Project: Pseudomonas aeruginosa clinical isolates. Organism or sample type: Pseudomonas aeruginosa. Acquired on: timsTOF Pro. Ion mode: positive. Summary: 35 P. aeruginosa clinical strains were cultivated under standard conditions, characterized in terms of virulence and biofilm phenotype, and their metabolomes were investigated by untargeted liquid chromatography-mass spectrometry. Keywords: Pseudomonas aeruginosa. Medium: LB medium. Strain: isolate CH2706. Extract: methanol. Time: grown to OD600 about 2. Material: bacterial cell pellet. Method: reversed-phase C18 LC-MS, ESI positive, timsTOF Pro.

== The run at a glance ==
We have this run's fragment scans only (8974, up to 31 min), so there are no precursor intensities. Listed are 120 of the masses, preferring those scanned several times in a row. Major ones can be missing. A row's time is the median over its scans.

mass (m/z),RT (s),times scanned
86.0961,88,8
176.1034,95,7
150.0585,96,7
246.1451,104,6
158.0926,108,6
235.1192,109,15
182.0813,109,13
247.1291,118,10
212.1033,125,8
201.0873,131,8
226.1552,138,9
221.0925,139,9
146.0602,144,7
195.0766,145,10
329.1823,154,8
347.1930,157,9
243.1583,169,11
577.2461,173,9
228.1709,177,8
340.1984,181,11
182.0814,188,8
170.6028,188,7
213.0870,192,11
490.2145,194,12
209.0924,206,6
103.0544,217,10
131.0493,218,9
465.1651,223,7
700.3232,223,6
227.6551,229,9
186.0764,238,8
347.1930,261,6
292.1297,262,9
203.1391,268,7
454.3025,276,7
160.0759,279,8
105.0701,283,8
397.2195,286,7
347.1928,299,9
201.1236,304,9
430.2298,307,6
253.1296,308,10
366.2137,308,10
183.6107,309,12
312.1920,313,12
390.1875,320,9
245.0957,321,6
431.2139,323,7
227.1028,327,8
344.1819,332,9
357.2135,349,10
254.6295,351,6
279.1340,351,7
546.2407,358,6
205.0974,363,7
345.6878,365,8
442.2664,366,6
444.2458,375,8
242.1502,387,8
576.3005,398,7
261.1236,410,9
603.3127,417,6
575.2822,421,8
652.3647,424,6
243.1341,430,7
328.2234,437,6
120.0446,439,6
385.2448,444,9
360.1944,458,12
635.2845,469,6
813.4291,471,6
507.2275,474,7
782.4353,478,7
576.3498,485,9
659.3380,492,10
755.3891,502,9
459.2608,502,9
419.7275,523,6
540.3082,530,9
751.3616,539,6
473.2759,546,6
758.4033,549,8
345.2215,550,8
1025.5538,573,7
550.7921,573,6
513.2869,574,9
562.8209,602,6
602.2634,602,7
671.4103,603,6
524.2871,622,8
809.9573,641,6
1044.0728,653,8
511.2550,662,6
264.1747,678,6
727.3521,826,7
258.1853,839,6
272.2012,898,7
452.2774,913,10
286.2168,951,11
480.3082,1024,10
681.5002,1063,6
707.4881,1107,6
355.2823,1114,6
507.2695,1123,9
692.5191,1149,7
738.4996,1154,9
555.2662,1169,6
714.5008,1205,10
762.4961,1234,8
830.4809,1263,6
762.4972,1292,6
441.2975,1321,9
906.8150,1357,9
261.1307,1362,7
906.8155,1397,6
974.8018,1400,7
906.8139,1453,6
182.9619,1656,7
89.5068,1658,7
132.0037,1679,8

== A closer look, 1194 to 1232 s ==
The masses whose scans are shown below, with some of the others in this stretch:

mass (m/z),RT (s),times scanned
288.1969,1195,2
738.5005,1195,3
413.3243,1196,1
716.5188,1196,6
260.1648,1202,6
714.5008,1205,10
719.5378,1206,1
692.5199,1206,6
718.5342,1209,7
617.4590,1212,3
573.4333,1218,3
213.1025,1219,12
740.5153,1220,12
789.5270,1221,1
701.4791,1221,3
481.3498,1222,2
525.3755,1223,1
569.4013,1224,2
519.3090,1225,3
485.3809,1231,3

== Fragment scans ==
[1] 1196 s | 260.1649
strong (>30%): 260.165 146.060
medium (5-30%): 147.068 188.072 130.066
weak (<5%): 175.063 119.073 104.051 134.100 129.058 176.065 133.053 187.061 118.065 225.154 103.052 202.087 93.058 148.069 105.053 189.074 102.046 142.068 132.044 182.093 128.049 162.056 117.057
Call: Tentative: 2-heptyl-3-hydroxy-4(1H)-Quinolone (C16H21NO2, [M+H]+), CCCCCCCc1[nH]c2ccccc2c(=O)c1O, or a close isomer. Belongs to Organoheterocyclic compounds > Quinolines and derivatives.
Assigned peaks: 260.165 precursor; 175.063 C10H9NO2+•; 147.068 C9H9NO+•; 146.060 C9H8NO+ (C7H14O lost); 132.044 C8H6NO+ (C8H16O lost); 130.066 C9H8N+ (C7H14O2 lost); 128.049 C9H6N+ (C7H16O2 lost); 118.065 C8H8N+ (C8H14O2 lost)

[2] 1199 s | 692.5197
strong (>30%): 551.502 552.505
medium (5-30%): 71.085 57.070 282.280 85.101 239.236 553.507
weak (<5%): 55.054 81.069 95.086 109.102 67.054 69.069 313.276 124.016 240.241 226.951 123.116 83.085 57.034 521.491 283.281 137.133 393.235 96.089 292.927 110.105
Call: Fragments are those of a phosphatidylethanolamine. Mass fits PE 32:0, C37H74NO8P, as [M+H]+.
Assigned peaks: 551.502 C35H67O4+ (C2H8NO4P lost); 282.280 C18H36NO+; 95.086 C7H11+; 85.101 C6H13+; 71.085 C5H11+; 69.069 C5H9+; 67.054 C5H7+; 57.070 C4H9+; 55.054 C4H7+

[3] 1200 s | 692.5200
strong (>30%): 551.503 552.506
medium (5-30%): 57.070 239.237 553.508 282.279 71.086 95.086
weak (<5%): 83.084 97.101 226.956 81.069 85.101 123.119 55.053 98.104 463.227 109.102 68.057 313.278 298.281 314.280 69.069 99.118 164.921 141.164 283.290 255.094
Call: Lipid: PE 32:0 (C37H74NO8P, [M+H]+).
Assigned peaks: 551.503 C35H67O4+ (C2H8NO4P lost); 282.279 C18H36NO+; 239.237 C16H31O+; 95.086 C7H11+; 71.086 C5H11+; 57.070 C4H9+

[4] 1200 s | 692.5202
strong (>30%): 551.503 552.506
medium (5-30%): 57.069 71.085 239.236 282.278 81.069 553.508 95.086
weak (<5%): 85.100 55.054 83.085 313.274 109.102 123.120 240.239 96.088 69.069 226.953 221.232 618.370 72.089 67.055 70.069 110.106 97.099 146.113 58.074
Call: Fragments are those of a phosphatidylethanolamine. Mass fits PE 32:0, C37H74NO8P, as [M+H]+. Sum composition; the individual chains are not resolved.
Assigned peaks: 551.503 C35H67O4+ (C2H8NO4P lost); 282.278 C18H36NO+; 239.236 C16H31O+; 95.086 C7H11+; 81.069 C6H9+; 71.085 C5H11+; 57.069 C4H9+

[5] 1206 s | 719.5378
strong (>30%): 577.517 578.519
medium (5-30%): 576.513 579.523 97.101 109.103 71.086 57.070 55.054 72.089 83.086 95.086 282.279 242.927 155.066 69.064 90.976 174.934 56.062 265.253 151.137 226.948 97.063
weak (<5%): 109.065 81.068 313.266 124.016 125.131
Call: Best ion formula, uncertain: C43H76O6P+. A better scan would help confirm this.

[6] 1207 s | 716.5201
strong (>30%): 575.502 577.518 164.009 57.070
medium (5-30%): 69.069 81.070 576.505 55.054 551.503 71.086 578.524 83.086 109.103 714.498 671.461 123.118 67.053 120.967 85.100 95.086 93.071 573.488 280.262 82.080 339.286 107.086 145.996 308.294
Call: Fragments are those of a phosphatidylethanolamine. Mass fits PE 34:2, C39H74NO8P, as [M+H]+.
Assigned peaks: 577.518 C37H69O4+ (C2H6NO4P lost); 575.502 C37H67O4+ (C2H8NO4P lost); 573.488 C37H65O4+; 551.503 C35H67O4+ (C4H8NO4P lost); 308.294 C20H38NO+; 107.086 C8H11+; 95.086 C7H11+; 93.071 C7H9+; 85.100 C6H13+; 83.086 C6H11+; 81.070 C6H9+; 71.086 C5H11+; 69.069 C5H9+; 67.053 C5H7+; 57.070 C4H9+; 55.054 C4H7+

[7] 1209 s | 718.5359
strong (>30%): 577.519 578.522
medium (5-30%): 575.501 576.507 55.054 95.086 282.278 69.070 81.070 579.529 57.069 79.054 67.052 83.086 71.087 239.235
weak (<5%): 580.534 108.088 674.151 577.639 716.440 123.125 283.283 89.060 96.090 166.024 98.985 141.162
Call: Level 3: PE 34:1 | C39H76NO8P | [M+H]+.
Assigned peaks: 577.519 C37H69O4+ (C2H8NO4P lost); 95.086 C7H11+; 83.086 C6H11+; 81.070 C6H9+; 79.054 C6H7+; 69.070 C5H9+; 57.069 C4H9+; 55.054 C4H7+

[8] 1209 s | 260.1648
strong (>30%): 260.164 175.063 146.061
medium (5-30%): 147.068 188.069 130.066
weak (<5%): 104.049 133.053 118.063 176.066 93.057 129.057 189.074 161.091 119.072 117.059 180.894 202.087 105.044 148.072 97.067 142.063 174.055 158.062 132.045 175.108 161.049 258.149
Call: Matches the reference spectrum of 2-heptyl-3-hydroxy-4(1H)-Quinolone. Formula C16H21NO2, ion [M+H]+, structure CCCCCCCc1[nH]c2ccccc2c(=O)c1O. Class: Organoheterocyclic compounds / Quinolines and derivatives.
Assigned peaks: 260.164 precursor; 202.087 C12H12NO2+ (piece *CCCc1[nH]c2ccccc2c(=O)c1O); 175.063 C10H9NO2+•; 174.055 C10H8NO2+ (piece *Cc1[nH]c2ccccc2c(=O)c1O); 147.068 C9H9NO+•; 146.061 C9H8NO+ (C7H14O lost); 133.053 C8H7NO+•; 130.066 C9H8N+ (C7H14O2 lost); 104.049 C7H6N+ (C9H16O2 lost); 93.057 C6H7N+•

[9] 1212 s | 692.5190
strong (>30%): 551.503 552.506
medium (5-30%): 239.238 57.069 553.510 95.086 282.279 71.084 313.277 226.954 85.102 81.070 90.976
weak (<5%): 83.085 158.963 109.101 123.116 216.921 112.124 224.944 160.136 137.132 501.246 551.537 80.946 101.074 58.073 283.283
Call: Composition C37H75NO8P+; not identified further. (p = 1.00). Likely class: Glycerophospholipids.
Assigned peaks: 551.503 C35H67O4+ (C2H8NO4P lost); 282.279 C18H36NO+; 239.238 C16H31O+; 95.086 C7H11+; 85.102 C6H13+; 83.085 C6H11+; 81.070 C6H9+; 57.069 C4H9+

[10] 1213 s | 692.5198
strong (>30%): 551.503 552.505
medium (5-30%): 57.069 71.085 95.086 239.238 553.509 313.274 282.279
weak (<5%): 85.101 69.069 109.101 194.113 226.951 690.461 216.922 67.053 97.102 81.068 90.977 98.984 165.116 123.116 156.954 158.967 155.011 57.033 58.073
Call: Fragments are those of a phosphatidylethanolamine. Mass fits PE 32:0, C37H74NO8P, as [M+H]+.
Assigned peaks: 551.503 C35H67O4+ (C2H8NO4P lost); 313.274 C19H37O3+; 282.279 C18H36NO+; 95.086 C7H11+; 85.101 C6H13+; 71.085 C5H11+; 69.069 C5H9+; 57.069 C4H9+

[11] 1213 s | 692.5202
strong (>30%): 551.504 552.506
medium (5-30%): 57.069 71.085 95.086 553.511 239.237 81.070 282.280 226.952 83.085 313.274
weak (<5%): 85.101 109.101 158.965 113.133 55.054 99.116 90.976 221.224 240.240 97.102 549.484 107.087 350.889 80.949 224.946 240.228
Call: PE 32:0, C37H74NO8P, [M+H]+; phosphatidylethanolamine by its class-specific fragments.
Assigned peaks: 551.504 C35H67O4+ (C2H8NO4P lost); 313.274 C19H37O3+; 282.280 C18H36NO+; 239.237 C16H31O+; 109.101 C8H13+; 95.086 C7H11+; 85.101 C6H13+; 83.085 C6H11+; 81.070 C6H9+; 71.085 C5H11+; 57.069 C4H9+

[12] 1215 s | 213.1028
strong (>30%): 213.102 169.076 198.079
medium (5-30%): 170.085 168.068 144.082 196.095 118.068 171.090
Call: Putatively Harmine (C13H12N2O, [M+H]+): COc1ccc2c(c1)[nH]c1c(C)nccc12. Class: Harmala alkaloids.
Assigned peaks: 213.102 precursor; 198.079 C12H10N2O+•; 170.085 C11H10N2+•; 169.076 C11H9N2+ (C2H4O lost); 168.068 C11H8N2+•; 144.082 C10H10N+ (C3H3NO lost)

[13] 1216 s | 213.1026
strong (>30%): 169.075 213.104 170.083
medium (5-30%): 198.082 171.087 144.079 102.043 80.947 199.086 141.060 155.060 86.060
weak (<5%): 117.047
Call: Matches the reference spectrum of Harmine. Formula C13H12N2O, ion [M+H]+, structure COc1ccc2c(c1)[nH]c1c(C)nccc12. (Harmala alkaloids).
Assigned peaks: 213.104 precursor; 170.083 C11H10N2+•; 169.075 C11H9N2+ (C2H4O lost); 155.060 C10H7N2+ (C3H6O lost)

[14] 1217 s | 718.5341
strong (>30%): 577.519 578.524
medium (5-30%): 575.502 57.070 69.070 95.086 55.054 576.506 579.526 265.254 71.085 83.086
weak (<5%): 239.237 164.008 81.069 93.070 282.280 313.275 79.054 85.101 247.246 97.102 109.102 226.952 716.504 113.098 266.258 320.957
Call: Composition C39H77NO8P+; not identified further. (p = 1.00). Likely class: Glycerophospholipids.
Assigned peaks: 577.519 C37H69O4+ (C2H8NO4P lost); 575.502 C37H67O4+; 265.254 C18H33O+; 239.237 C16H31O+; 95.086 C7H11+; 93.070 C7H9+; 83.086 C6H11+; 81.069 C6H9+; 71.085 C5H11+; 69.070 C5H9+; 57.070 C4H9+; 55.054 C4H7+

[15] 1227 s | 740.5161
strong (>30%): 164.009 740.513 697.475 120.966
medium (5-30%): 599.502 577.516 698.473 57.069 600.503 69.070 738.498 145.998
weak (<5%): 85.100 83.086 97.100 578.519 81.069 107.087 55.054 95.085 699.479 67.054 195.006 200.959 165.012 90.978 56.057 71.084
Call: Fragments with one fitting formula: 69.070 C5H9+, 57.069 C4H9+. No confident formula. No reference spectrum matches.

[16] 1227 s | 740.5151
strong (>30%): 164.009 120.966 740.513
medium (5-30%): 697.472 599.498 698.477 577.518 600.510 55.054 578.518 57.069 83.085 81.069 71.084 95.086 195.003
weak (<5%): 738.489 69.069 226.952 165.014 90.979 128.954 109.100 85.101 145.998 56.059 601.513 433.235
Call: Mass differences fit C2H8NO4P to 599.498. Fragments with one fitting formula: 95.086 C7H11+, 55.054 C4H7+. No confident formula. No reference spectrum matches.

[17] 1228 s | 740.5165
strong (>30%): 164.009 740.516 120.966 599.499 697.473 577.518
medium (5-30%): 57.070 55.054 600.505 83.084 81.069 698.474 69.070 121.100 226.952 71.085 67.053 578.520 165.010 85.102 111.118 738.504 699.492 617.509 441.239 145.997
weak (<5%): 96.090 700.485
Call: Mass differences fit C2H8NO4P to 599.499. Fragments with one fitting formula: 69.070 C5H9+, 57.070 C4H9+, 55.054 C4H7+. No confident formula. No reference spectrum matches.

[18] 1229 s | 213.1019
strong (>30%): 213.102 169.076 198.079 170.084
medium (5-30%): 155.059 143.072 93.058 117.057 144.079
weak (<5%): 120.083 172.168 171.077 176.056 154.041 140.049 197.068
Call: Likely Harmine, COc1ccc2c(c1)[nH]c1c(C)nccc12 (C13H12N2O, [M+H]+). (p = 0.84). Likely class: Harmala alkaloids.
Candidates for C13H12N2O [M+H]+, with the chance of each: 84% Harmine, COc1ccc2c(c1)[nH]c1c(C)nccc12; 16% not listed
Assigned peaks: 213.102 precursor; 198.079 C12H10N2O+•; 170.084 C11H10N2+•; 169.076 C11H9N2+ (C2H4O lost); 143.072 C10H9N+•; 140.049 C10H6N+ (C3H7NO lost); 117.057 C8H7N+•; 93.058 C6H7N+•

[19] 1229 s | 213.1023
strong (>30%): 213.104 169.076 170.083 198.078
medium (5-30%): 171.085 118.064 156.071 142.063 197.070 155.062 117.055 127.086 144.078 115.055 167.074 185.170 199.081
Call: Tentatively Harmine, COc1ccc2c(c1)[nH]c1c(C)nccc12 or a related isomer (C13H12N2O, [M+H]+). A better scan would help confirm this. (p = 0.59).
Candidates for C13H12N2O [M+H]+, with the chance of each: 39% Harmine, COc1ccc2c(c1)[nH]c1c(C)nccc12; 10% 6-Methoxyharman, COc1ccc2[nH]c3c(C)nccc3c2c1; 5% 7-methoxy-1-methyl-2H-pyrido[3,4-b]indole, COc1ccc2c3cc[nH]c(C)c-3nc2c1; 46% not listed
Assigned peaks: 213.104 precursor; 170.083 C11H10N2+•; 169.076 C11H9N2+ (C2H4O lost); 118.064 C8H8N+ (C5H5NO lost)

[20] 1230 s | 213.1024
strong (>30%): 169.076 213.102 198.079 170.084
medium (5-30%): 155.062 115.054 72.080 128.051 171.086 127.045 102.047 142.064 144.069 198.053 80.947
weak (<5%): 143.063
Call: Likely Harmine, COc1ccc2c(c1)[nH]c1c(C)nccc12 (C13H12N2O, [M+H]+). (p = 0.85). Likely class: Harmala alkaloids.
Candidates for C13H12N2O [M+H]+, with the chance of each: 85% Harmine, COc1ccc2c(c1)[nH]c1c(C)nccc12; 15% not listed
Assigned peaks: 213.102 precursor; 198.079 C12H10N2O+•; 170.084 C11H10N2+•; 169.076 C11H9N2+ (C2H4O lost); 115.054 C9H7+ (C4H6N2O lost)

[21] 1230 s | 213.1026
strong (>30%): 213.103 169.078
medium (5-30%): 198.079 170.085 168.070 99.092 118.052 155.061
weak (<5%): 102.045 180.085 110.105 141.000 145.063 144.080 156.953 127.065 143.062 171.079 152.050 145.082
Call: Composition C13H13N2O+; not identified further. A better scan would help confirm this.

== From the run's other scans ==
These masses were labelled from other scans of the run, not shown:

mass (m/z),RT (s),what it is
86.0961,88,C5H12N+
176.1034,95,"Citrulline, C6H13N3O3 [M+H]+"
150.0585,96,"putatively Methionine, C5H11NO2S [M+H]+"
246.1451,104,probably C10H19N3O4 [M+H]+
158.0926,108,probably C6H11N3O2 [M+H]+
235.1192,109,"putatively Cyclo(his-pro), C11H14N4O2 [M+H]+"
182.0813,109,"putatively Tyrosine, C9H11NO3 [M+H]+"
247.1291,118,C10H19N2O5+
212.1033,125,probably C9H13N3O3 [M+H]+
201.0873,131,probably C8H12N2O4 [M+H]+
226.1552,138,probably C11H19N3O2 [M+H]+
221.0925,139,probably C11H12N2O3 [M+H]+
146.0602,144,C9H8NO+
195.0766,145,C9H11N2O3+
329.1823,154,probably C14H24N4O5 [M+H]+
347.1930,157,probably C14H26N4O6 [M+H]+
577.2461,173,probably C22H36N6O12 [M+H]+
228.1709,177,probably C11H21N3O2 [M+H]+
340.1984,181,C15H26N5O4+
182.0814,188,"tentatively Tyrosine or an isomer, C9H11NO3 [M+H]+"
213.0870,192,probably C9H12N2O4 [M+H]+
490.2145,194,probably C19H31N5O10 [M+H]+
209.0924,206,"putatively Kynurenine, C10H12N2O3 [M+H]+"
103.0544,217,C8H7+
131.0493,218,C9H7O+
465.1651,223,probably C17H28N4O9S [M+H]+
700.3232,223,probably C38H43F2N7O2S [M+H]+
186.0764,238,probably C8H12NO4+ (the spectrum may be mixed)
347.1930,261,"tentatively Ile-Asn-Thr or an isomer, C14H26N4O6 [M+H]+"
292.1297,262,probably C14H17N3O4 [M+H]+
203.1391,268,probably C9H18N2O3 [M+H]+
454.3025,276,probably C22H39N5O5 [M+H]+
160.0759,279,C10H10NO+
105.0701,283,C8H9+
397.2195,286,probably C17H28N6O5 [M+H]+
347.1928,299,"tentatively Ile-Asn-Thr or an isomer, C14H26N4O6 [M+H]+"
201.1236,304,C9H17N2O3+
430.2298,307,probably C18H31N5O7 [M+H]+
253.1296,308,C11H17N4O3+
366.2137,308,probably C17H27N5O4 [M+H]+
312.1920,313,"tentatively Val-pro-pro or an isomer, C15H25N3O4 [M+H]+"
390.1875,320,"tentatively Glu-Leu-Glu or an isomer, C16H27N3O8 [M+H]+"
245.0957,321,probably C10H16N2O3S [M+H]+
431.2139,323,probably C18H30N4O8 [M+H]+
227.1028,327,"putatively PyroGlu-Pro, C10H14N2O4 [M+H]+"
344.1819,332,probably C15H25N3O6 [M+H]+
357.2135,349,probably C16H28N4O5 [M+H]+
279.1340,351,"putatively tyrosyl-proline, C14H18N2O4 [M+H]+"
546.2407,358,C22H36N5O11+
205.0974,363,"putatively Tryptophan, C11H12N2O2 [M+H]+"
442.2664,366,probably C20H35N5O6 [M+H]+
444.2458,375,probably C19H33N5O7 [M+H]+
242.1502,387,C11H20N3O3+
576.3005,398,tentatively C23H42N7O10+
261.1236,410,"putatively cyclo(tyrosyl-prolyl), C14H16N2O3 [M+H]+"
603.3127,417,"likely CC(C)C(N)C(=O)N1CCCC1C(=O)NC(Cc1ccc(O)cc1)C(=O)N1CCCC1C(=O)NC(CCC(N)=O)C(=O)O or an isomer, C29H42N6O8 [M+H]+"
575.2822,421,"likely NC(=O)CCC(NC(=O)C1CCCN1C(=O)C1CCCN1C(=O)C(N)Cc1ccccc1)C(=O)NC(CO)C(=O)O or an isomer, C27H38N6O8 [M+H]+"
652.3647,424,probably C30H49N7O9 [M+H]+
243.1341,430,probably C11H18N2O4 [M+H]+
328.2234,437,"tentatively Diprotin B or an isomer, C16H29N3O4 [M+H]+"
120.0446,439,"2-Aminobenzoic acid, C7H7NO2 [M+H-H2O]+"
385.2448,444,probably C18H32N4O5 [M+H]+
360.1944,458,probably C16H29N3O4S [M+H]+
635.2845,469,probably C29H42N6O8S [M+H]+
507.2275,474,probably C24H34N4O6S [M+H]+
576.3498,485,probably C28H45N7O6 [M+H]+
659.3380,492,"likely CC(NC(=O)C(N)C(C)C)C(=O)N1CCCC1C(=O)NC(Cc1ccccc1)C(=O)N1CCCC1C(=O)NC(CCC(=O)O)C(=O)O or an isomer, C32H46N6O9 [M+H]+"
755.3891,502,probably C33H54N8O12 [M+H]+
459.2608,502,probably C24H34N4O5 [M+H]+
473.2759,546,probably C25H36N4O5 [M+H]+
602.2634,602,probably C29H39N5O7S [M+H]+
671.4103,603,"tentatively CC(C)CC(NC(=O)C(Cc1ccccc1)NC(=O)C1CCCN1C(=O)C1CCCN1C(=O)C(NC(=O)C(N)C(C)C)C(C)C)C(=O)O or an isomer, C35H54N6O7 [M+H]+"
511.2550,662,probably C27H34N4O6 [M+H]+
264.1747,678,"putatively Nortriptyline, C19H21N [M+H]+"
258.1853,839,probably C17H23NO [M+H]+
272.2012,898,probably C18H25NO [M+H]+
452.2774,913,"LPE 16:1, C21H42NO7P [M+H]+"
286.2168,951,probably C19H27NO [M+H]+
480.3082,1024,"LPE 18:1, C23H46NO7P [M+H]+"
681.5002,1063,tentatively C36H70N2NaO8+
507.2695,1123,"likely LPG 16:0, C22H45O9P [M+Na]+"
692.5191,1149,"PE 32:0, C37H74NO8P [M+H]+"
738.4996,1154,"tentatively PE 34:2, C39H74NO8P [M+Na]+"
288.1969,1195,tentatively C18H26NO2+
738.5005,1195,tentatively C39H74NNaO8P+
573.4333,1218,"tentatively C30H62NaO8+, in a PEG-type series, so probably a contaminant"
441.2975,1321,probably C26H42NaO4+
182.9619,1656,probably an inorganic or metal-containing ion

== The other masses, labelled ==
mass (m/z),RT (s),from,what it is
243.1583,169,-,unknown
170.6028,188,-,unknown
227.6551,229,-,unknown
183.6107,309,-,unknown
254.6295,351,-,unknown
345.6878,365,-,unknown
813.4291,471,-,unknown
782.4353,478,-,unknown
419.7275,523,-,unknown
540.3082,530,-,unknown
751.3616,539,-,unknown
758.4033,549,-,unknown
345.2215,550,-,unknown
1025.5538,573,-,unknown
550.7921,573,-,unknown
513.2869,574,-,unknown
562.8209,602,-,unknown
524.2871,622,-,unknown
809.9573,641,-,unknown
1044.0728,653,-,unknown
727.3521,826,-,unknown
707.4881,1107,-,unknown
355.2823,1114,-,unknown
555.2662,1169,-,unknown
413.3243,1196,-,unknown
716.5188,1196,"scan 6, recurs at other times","PE 34:2, C39H74NO8P [M+H]+ (perhaps background, or a peak's tail)"
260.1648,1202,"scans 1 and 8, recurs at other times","putatively 2-heptyl-3-hydroxy-4(1H)-Quinolone, C16H21NO2 [M+H]+ (perhaps background, or a peak's tail)"
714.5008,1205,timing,probably [M+Na]+ of the molecule that gives 692.5199 (PE 32:0)
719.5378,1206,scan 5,tentatively C43H76O6P+
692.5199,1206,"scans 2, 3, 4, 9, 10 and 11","PE 32:0, C37H74NO8P [M+H]+"
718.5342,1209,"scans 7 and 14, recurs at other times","PE 34:1, C39H76NO8P [M+H]+ (perhaps background, or a peak's tail)"
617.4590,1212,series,"likely an ethoxylated polymer, one of a series 44.026 Da apart in neutral mass"
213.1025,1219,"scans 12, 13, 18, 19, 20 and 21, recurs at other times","putatively Harmine, C13H12N2O [M+H]+ (perhaps background, or a peak's tail)"
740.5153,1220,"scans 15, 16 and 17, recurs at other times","unknown (perhaps background, or a peak's tail)"
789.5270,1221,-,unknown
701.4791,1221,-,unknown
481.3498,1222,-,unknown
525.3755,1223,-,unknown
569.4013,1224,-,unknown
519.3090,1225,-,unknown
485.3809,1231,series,"likely an ethoxylated polymer, one of a series 44.026 Da apart in neutral mass"
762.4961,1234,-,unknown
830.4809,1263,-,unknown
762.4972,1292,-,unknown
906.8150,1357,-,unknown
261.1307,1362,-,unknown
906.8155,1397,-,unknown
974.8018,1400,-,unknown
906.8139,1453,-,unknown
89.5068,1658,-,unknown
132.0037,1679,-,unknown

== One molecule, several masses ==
- At 1206 s, 2 masses probably come from one molecule, PE 32:0 (C37H74NO8P): 692.5199 [M+H]+ and 714.5008 [M+Na]+.